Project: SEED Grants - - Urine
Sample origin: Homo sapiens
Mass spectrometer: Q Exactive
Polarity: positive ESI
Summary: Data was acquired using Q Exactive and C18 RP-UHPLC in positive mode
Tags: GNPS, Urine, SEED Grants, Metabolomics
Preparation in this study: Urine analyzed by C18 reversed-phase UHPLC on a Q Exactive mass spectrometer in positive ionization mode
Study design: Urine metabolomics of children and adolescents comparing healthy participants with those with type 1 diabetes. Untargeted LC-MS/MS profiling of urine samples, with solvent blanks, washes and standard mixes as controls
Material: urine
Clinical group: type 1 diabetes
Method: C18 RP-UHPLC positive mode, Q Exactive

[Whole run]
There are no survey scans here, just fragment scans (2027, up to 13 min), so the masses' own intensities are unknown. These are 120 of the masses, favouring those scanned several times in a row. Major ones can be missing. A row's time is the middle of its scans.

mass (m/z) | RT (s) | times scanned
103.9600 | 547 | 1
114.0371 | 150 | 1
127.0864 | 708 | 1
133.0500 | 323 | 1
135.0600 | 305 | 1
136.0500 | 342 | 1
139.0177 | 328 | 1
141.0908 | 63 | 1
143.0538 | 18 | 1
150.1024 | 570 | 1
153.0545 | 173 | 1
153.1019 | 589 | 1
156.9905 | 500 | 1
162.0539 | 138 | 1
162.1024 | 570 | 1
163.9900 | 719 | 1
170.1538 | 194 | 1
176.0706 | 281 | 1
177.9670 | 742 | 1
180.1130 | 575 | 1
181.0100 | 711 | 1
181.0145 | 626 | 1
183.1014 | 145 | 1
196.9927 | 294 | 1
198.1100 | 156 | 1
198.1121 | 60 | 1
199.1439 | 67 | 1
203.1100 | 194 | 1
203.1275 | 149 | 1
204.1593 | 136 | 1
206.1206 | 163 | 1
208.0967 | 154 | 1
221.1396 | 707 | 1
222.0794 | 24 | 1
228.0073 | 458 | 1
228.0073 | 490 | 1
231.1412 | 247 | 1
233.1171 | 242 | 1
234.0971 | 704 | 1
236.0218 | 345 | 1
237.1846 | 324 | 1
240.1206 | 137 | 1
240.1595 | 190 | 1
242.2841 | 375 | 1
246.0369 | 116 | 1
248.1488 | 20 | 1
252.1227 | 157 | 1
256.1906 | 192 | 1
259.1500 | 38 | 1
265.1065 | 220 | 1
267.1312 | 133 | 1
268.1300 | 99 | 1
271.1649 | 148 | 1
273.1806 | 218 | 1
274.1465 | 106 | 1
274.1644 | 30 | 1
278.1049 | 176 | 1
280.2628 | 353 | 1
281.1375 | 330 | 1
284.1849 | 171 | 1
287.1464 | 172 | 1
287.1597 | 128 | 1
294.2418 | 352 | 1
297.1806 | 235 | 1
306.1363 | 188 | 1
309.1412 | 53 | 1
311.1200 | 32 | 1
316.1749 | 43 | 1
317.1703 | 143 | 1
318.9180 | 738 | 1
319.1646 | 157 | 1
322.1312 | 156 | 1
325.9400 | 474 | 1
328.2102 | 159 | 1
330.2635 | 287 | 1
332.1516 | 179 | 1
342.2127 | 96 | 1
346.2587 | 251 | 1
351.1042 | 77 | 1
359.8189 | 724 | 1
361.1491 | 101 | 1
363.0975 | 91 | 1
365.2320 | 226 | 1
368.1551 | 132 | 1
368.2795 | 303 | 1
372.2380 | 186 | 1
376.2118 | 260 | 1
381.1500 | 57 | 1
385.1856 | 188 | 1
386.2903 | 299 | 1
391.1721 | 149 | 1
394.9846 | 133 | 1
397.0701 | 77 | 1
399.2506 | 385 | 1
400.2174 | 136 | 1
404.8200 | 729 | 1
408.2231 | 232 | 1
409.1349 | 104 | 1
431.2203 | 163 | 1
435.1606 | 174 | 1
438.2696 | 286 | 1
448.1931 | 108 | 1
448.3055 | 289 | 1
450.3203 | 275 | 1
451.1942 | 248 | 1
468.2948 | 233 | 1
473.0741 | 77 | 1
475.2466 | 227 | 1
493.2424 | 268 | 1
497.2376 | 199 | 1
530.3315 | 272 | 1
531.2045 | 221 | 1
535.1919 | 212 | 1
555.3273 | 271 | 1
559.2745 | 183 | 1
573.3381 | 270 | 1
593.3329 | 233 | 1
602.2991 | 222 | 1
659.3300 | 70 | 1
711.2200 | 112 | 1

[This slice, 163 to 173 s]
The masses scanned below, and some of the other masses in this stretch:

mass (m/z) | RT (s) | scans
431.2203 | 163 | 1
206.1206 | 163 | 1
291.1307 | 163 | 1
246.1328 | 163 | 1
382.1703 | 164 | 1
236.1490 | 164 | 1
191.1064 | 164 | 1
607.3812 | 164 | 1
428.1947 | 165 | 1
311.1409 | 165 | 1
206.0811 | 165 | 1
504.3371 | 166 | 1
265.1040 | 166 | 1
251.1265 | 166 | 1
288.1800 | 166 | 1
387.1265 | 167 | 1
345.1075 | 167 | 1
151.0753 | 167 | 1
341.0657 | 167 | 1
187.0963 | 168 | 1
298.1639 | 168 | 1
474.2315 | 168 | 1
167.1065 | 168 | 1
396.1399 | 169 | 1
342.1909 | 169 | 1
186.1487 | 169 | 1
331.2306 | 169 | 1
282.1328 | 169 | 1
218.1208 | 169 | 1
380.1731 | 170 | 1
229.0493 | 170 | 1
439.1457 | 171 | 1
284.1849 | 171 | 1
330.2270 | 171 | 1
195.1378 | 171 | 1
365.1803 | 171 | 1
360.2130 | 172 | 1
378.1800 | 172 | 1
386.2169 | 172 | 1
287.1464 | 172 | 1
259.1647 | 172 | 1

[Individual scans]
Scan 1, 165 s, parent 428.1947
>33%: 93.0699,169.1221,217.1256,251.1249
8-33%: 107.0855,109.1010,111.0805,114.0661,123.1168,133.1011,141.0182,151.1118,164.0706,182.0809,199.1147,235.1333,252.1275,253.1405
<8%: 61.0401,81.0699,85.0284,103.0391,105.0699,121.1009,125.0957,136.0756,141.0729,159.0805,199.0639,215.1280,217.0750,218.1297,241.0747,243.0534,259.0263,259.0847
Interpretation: Small ions: 151.1118 C10H15O+, 133.1011 C10H13+, 123.1168 C9H15+, 114.0661 C4H8N3O+, 111.0805 C7H11O+, 109.1010 C8H13+, 107.0855 C8H11+, 105.0699 C8H9+, 93.0699 C7H9+, 85.0284 C4H5O2+, 81.0699 C6H9+.

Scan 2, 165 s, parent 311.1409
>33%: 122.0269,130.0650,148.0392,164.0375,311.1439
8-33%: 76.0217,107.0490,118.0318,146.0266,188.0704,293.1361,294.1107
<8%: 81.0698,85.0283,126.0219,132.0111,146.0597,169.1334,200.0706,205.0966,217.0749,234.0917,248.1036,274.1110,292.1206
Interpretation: Formula candidates: C15H23N2O3S+, score 0.64. Top candidate: [M+H]+ of C15H22N2O3S. If C15H23N2O3S+: fragment formulas: 205.0966 C11H13N2O2+, 188.0704 C11H10NO2+, 169.1334 C9H17N2O+, 164.0375 C5H10NO3S+, 148.0392 C8H6NO2+, 146.0597 C9H8NO+, 146.0266 C5H8NO2S+, 130.0650 C9H8N+, 126.0219 C2H8NO3S+, 122.0269 C3H8NO2S+, 118.0318 C4H8NOS+, 107.0490 C7H7O+, 85.0283 C4H5O2+, 76.0217 C2H6NS+.

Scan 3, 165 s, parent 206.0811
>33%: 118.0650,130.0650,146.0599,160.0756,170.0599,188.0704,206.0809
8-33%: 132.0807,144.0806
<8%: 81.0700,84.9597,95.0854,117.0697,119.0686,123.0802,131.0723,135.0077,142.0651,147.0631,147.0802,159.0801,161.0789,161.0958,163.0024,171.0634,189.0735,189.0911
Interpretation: Indolelactic acid, C11H11NO3, [M+H]+, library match (level 2). SMILES O=C(O)C(O)Cc1c[nH]c2ccccc12.
Peaks:
m/z 206.0809 C11H12NO3+ (precursor)
m/z 188.0704 C11H10NO2+ loss of H2O
m/z 170.0599 C11H8NO+ loss of 2 H2O
m/z 160.0756 C10H10NO+ loss of CH2O2
m/z 146.0599 C9H8NO+ loss of C2H4O2
m/z 144.0806 C10H10N+ loss of CH2O3
m/z 142.0651 C10H8N+ loss of CH2O2 + H2O
m/z 132.0807 C9H10N+ (*Cc1c[nH]c2ccccc12)
m/z 130.0650 C9H8N+ indolylmethyl (quinolinium)
m/z 118.0650 C8H8N+ (*c1c[nH]c2ccccc12)
m/z 117.0697 C9H9+ loss of C2H3NO3

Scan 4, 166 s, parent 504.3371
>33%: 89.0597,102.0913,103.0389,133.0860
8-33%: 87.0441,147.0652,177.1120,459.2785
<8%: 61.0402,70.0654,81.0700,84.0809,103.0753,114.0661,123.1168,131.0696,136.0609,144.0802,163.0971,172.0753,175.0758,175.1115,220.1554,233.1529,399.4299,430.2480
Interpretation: Best ion formula, uncertain: C22H50NO11+. Estimated probability 0.76.
Peaks:
m/z 459.2785 C20H43O11+ loss of C2H7N
m/z 177.1120 C8H17O4+
m/z 175.1115 C12H15O+
m/z 175.0758 C11H11O2+
m/z 147.0652 C6H11O4+
m/z 133.0860 C6H13O3+
m/z 131.0696 C6H11O3+
m/z 103.0753 C5H11O2+
m/z 103.0389 C4H7O3+
m/z 89.0597 C4H9O2+
m/z 87.0441 C4H7O2+

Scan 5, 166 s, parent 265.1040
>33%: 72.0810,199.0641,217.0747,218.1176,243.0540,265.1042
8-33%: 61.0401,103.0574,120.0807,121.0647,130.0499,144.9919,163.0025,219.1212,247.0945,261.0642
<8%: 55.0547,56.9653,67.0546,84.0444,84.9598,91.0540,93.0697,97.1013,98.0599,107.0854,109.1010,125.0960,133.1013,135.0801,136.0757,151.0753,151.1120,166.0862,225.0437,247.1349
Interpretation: Precursor loses H2O to 247.0945. Small ions: 151.1120 C10H15O+, 133.1013 C10H13+, 130.0499 C5H8NO3+, 121.0647 C8H9O+, 120.0807 C8H10N+, 109.1010 C8H13+, 91.0540 C7H7+, 84.0444 C4H6NO+, 72.0810 C4H10N+, 55.0547 C4H7+.

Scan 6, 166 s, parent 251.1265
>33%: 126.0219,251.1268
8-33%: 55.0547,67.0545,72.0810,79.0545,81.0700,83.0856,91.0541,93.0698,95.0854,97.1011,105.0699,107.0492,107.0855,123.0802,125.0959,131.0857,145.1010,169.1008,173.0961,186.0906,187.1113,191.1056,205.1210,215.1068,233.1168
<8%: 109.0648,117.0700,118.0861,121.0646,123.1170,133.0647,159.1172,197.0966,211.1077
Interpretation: The ion is C14H19O4+. Estimated probability 1.00.
Peaks:
m/z 251.1268 C14H19O4+ (precursor)
m/z 233.1168 C14H17O3+ loss of H2O
m/z 215.1068 C14H15O2+ loss of 2 H2O
m/z 197.0966 C14H13O+ loss of 3 H2O
m/z 187.1113 C13H15O+ loss of CH2O2 + H2O
m/z 173.0961 C12H13O+ loss of C2H6O3
m/z 169.1008 C13H13+
m/z 159.1172 C12H15+ loss of C2H4O4
m/z 145.1010 C11H13+
m/z 133.0647 C9H9O+
m/z 131.0857 C10H11+
m/z 125.0959 C8H13O+
m/z 123.1170 C9H15+
m/z 123.0802 C8H11O+
m/z 121.0646 C8H9O+
m/z 117.0700 C9H9+
m/z 109.0648 C7H9O+
m/z 107.0855 C8H11+
m/z 107.0492 C7H7O+
m/z 105.0699 C8H9+
m/z 97.1011 C7H13+
m/z 95.0854 C7H11+
m/z 93.0698 C7H9+
m/z 91.0541 C7H7+
m/z 83.0856 C6H11+
m/z 81.0700 C6H9+
m/z 79.0545 C6H7+
m/z 67.0545 C5H7+
m/z 55.0547 C4H7+

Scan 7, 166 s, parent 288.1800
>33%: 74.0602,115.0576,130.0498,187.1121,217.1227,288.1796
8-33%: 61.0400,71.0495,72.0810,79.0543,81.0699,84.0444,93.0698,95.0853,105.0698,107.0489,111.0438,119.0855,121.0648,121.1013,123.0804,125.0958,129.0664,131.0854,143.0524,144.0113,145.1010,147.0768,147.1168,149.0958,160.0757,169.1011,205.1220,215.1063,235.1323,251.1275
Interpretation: The ion is C14H26NO5+. Estimated probability 0.97.
Peaks:
m/z 288.1796 C14H26NO5+ (precursor)
m/z 235.1323 C14H19O3+ loss of 2 H2O + NH3
m/z 217.1227 C14H17O2+
m/z 205.1220 C13H17O2+
m/z 187.1121 C13H15O+
m/z 169.1011 C13H13+
m/z 149.0958 C10H13O+
m/z 147.1168 C11H15+
m/z 145.1010 C11H13+
m/z 131.0854 C10H11+
m/z 125.0958 C8H13O+
m/z 123.0804 C8H11O+
m/z 121.1013 C9H13+
m/z 121.0648 C8H9O+
m/z 119.0855 C9H11+
m/z 111.0438 C6H7O2+
m/z 107.0489 C7H7O+
m/z 105.0698 C8H9+
m/z 95.0853 C7H11+
m/z 93.0698 C7H9+
m/z 81.0699 C6H9+
m/z 79.0543 C6H7+
m/z 71.0495 C4H7O+

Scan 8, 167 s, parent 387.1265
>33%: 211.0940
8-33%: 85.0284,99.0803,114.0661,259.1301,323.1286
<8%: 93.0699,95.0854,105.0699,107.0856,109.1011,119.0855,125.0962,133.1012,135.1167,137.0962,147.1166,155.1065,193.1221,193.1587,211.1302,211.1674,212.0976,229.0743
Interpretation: Likely formula C15H24O10 ([M+Na]+, ion C15H24NaO10+). This ion alone may not settle the call. Estimated probability 0.86.
Peaks:
m/z 211.1302 C10H20NaO3+
m/z 211.0940 C9H16NaO4+
m/z 193.1221 C12H17O2+
m/z 147.1166 C11H15+
m/z 137.0962 C9H13O+
m/z 135.1167 C10H15+
m/z 133.1012 C10H13+
m/z 119.0855 C9H11+
m/z 109.1011 C8H13+
m/z 99.0803 C6H11O+
m/z 85.0284 C4H5O2+

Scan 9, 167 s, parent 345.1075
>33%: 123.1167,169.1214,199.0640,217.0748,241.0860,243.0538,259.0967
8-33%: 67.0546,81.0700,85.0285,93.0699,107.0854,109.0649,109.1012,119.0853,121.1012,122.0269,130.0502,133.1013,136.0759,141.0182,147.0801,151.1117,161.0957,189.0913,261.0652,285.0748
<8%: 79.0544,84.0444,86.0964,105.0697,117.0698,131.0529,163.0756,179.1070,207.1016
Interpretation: Small ions: 151.1117 C10H15O+, 136.0759 C8H10NO+, 133.1013 C10H13+, 130.0502 C5H8NO3+, 123.1167 C9H15+, 121.1012 C9H13+, 119.0853 C9H11+, 117.0698 C9H9+, 109.1012 C8H13+, 109.0649 C7H9O+, 107.0854 C8H11+, 105.0697 C8H9+, 93.0699 C7H9+, 86.0964 C5H12N+, 85.0285 C4H5O2+, 84.0444 C4H6NO+, 81.0700 C6H9+, 79.0544 C6H7+, 67.0546 C5H7+.

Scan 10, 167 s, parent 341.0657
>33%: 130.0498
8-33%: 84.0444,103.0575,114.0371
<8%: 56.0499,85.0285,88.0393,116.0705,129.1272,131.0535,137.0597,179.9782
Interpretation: [M+H]+ of C11H20N2O4S3; best candidate, uncertain: Thujan-3-ol, CC(=O)NC(CSC(S)=NCCCC[S+](C)[O-])C(=O)O. Estimated probability 0.62.
Peaks:
m/z 179.9782 C4H6NO3S2+
m/z 130.0498 C5H8NO3+
m/z 116.0705 C5H10NO2+
m/z 114.0371 C5H8NS+
m/z 103.0575 C5H11S+
m/z 85.0285 C4H5O2+
m/z 84.0444 C4H6NO+
Candidates for C11H20N2O4S3 [M+H]+, with the chance of each:
Thujan-3-ol, CC(=O)NC(CSC(S)=NCCCC[S+](C)[O-])C(=O)O 0.62
something else 0.38

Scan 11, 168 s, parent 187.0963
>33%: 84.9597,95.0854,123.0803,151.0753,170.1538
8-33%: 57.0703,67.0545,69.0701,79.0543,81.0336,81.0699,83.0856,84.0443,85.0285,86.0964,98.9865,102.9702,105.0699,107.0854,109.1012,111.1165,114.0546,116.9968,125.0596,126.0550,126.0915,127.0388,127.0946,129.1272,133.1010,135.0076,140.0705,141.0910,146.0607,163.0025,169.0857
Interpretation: Precursor loses H2O to 169.0857, 2 H2O to 151.0753, CH2O2 to 141.0910, CH2O2 + H2O to 123.0803. Small ions: 141.0910 C8H13O2+, 140.0705 C7H10NO2+, 133.1010 C10H13+, 127.0388 C6H7O3+, 126.0915 C7H12NO+, 126.0550 C6H8NO2+, 125.0596 C7H9O2+, 123.0803 C8H11O+, 114.0546 C5H8NO2+, 111.1165 C8H15+, 109.1012 C8H13+, 107.0854 C8H11+, 95.0854 C7H11+, 85.0285 C4H5O2+, 83.0856 C6H11+, 81.0699 C6H9+, 81.0336 C5H5O+, 79.0543 C6H7+, 69.0701 C5H9+, 67.0545 C5H7+, 57.0703 C4H9+.

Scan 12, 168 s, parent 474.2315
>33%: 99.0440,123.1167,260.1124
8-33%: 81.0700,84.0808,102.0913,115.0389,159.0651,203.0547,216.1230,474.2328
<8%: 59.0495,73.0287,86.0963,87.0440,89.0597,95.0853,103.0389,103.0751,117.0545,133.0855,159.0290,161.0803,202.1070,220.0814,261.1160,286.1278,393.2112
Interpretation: Best ion formula, uncertain: C22H36NO10+. Estimated probability 0.70.
Peaks:
m/z 474.2328 C22H36NO10+ (precursor)
m/z 286.1278 C13H20NO6+
m/z 260.1124 C11H18NO6+
m/z 220.0814 C8H14NO6+
m/z 216.1230 C10H18NO4+
m/z 203.0547 C8H11O6+
m/z 159.0651 C7H11O4+
m/z 123.1167 C9H15+
m/z 117.0545 C5H9O3+
m/z 115.0389 C5H7O3+
m/z 103.0389 C4H7O3+
m/z 102.0913 C5H12NO+
m/z 99.0440 C5H7O2+
m/z 89.0597 C4H9O2+
m/z 84.0808 C5H10N+
m/z 81.0700 C6H9+
m/z 73.0287 C3H5O2+

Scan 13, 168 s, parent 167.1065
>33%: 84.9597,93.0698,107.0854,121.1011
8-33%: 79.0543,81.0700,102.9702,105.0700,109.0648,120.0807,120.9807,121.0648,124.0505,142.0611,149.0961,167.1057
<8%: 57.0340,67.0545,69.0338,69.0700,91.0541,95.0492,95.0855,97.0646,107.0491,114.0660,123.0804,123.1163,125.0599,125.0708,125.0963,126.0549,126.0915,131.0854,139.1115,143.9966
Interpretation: Precursor loses H2O to 149.0961, CH2O2 to 121.1011, C2H4O2 to 107.0854. Small ions: 149.0961 C10H13O+, 124.0505 C5H6N3O+, 123.0804 C8H11O+, 121.1011 C9H13+, 121.0648 C8H9O+, 120.0807 C8H10N+, 114.0660 C4H8N3O+, 109.0648 C7H9O+, 107.0854 C8H11+, 105.0700 C8H9+, 95.0855 C7H11+, 93.0698 C7H9+, 81.0700 C6H9+, 79.0543 C6H7+, 67.0545 C5H7+.

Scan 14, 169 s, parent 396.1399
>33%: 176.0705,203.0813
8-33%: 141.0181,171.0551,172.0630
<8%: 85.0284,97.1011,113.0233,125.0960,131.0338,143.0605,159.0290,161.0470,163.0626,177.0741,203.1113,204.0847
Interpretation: Formula candidates: C17H22N3O8+, score 0.64. Top candidate: [M+H]+ of C17H21N3O8. If C17H22N3O8+: fragments: 203.0813 C11H11N2O2+, 176.0705 C10H10NO2+, 171.0551 C10H7N2O+, 141.0181 C6H5O4+, 125.0960 C8H13O+, 85.0284 C4H5O2+.

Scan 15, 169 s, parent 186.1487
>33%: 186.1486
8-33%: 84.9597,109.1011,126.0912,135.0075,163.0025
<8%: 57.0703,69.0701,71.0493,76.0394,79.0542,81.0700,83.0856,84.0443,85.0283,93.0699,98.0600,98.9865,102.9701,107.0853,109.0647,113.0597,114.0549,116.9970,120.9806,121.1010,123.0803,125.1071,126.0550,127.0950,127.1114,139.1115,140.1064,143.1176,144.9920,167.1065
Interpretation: The ion is C10H20NO2+.

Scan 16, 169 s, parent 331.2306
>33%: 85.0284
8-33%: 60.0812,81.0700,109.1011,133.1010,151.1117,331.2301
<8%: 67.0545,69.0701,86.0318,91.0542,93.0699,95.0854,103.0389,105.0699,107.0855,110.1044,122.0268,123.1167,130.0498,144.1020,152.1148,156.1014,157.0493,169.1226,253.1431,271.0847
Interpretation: A weak lead: CAR 10:1;O, C17H31NO5, [M+H]+. What was isolated is the M+1 isotope of that ion. Estimated probability 0.70.

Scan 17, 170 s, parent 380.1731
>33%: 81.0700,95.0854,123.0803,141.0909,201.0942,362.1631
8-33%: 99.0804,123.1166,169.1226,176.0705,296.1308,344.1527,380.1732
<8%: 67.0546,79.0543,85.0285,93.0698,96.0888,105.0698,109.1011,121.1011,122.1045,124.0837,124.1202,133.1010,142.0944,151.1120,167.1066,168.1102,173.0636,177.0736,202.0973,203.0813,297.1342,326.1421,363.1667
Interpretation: Precursor loses H2O to 362.1631, 2 H2O to 344.1527. Formula candidates: C16H30NO7S+, score 0.56. Top candidate: [M+H]+ of C16H29NO7S. If C16H30NO7S+: assigned ions: 362.1631 C16H28NO6S+, 344.1527 C16H26NO5S+, 296.1308 C15H22NO3S+, 201.0942 C10H17O2S+, 176.0705 C10H10NO2+, 169.1226 C10H17O2+, 151.1120 C10H15O+, 141.0909 C8H13O2+, 123.1166 C9H15+, 123.0803 C8H11O+, 121.1011 C9H13+, 99.0804 C6H11O+, 95.0854 C7H11+, 85.0285 C4H5O2+, 81.0700 C6H9+.

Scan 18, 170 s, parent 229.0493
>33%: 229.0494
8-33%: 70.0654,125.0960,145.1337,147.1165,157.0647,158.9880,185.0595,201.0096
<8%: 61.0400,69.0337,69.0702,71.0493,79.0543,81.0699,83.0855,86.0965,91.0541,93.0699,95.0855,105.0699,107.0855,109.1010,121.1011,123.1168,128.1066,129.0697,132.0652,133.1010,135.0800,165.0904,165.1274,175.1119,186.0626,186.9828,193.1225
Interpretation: Precursor loses CO2 to 185.0595. Small ions: 132.0652 C5H10NO3+, 91.0541 C7H7+, 71.0493 C4H7O+, 70.0654 C4H8N+, 69.0702 C5H9+.

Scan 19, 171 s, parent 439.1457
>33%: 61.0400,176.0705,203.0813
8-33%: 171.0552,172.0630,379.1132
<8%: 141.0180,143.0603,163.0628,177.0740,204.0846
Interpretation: Formula candidates: C18H23N4O9+, score 0.35.

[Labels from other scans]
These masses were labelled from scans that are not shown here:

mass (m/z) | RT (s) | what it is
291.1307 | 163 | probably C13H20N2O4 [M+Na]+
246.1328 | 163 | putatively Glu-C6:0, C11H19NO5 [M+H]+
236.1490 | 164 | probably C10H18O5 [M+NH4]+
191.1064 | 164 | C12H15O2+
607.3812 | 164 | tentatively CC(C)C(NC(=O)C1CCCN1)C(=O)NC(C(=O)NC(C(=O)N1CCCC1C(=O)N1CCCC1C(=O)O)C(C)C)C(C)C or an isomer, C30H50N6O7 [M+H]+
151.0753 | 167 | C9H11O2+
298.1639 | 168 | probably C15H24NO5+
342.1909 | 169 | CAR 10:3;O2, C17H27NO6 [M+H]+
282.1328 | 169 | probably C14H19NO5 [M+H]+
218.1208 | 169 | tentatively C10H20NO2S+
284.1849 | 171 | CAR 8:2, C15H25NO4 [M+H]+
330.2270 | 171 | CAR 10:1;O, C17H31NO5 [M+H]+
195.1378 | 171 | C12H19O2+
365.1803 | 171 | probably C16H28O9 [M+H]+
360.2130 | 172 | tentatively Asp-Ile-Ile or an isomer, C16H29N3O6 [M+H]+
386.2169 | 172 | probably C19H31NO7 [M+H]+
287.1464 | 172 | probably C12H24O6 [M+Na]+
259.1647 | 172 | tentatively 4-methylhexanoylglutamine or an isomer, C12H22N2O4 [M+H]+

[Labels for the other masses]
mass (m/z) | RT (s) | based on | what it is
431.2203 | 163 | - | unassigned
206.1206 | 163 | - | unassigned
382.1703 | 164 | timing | probably [M+NH4]+ of the molecule that gives 387.1265 (C15H24O10)
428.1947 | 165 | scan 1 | unassigned
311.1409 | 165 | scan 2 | unassigned
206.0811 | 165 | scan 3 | putatively Indolelactic acid, C11H11NO3 [M+H]+
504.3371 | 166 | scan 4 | tentatively C22H50NO11+
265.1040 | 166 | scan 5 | unassigned
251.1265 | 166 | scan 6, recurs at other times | C14H19O4+ (perhaps background, or a peak's tail)
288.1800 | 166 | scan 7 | C14H26NO5+
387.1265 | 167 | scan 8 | probably C15H24O10 [M+Na]+
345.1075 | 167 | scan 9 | unassigned
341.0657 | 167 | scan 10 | tentatively Thujan-3-ol, C11H20N2O4S3 [M+H]+
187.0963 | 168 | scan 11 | unassigned
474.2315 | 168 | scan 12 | tentatively C22H36NO10+
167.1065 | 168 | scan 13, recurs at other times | unassigned (perhaps background, or a peak's tail)
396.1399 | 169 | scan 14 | unassigned
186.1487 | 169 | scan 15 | probably C10H20NO2+
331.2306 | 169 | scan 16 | perhaps an isotope peak of C17H32NO5+
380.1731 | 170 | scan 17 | unassigned
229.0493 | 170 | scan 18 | unassigned
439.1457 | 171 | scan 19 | unassigned
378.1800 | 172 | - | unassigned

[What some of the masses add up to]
- At 167 s, 2 masses probably come from one molecule, C15H24O10: 387.1265 [M+Na]+ and 382.1703 [M+NH4]+.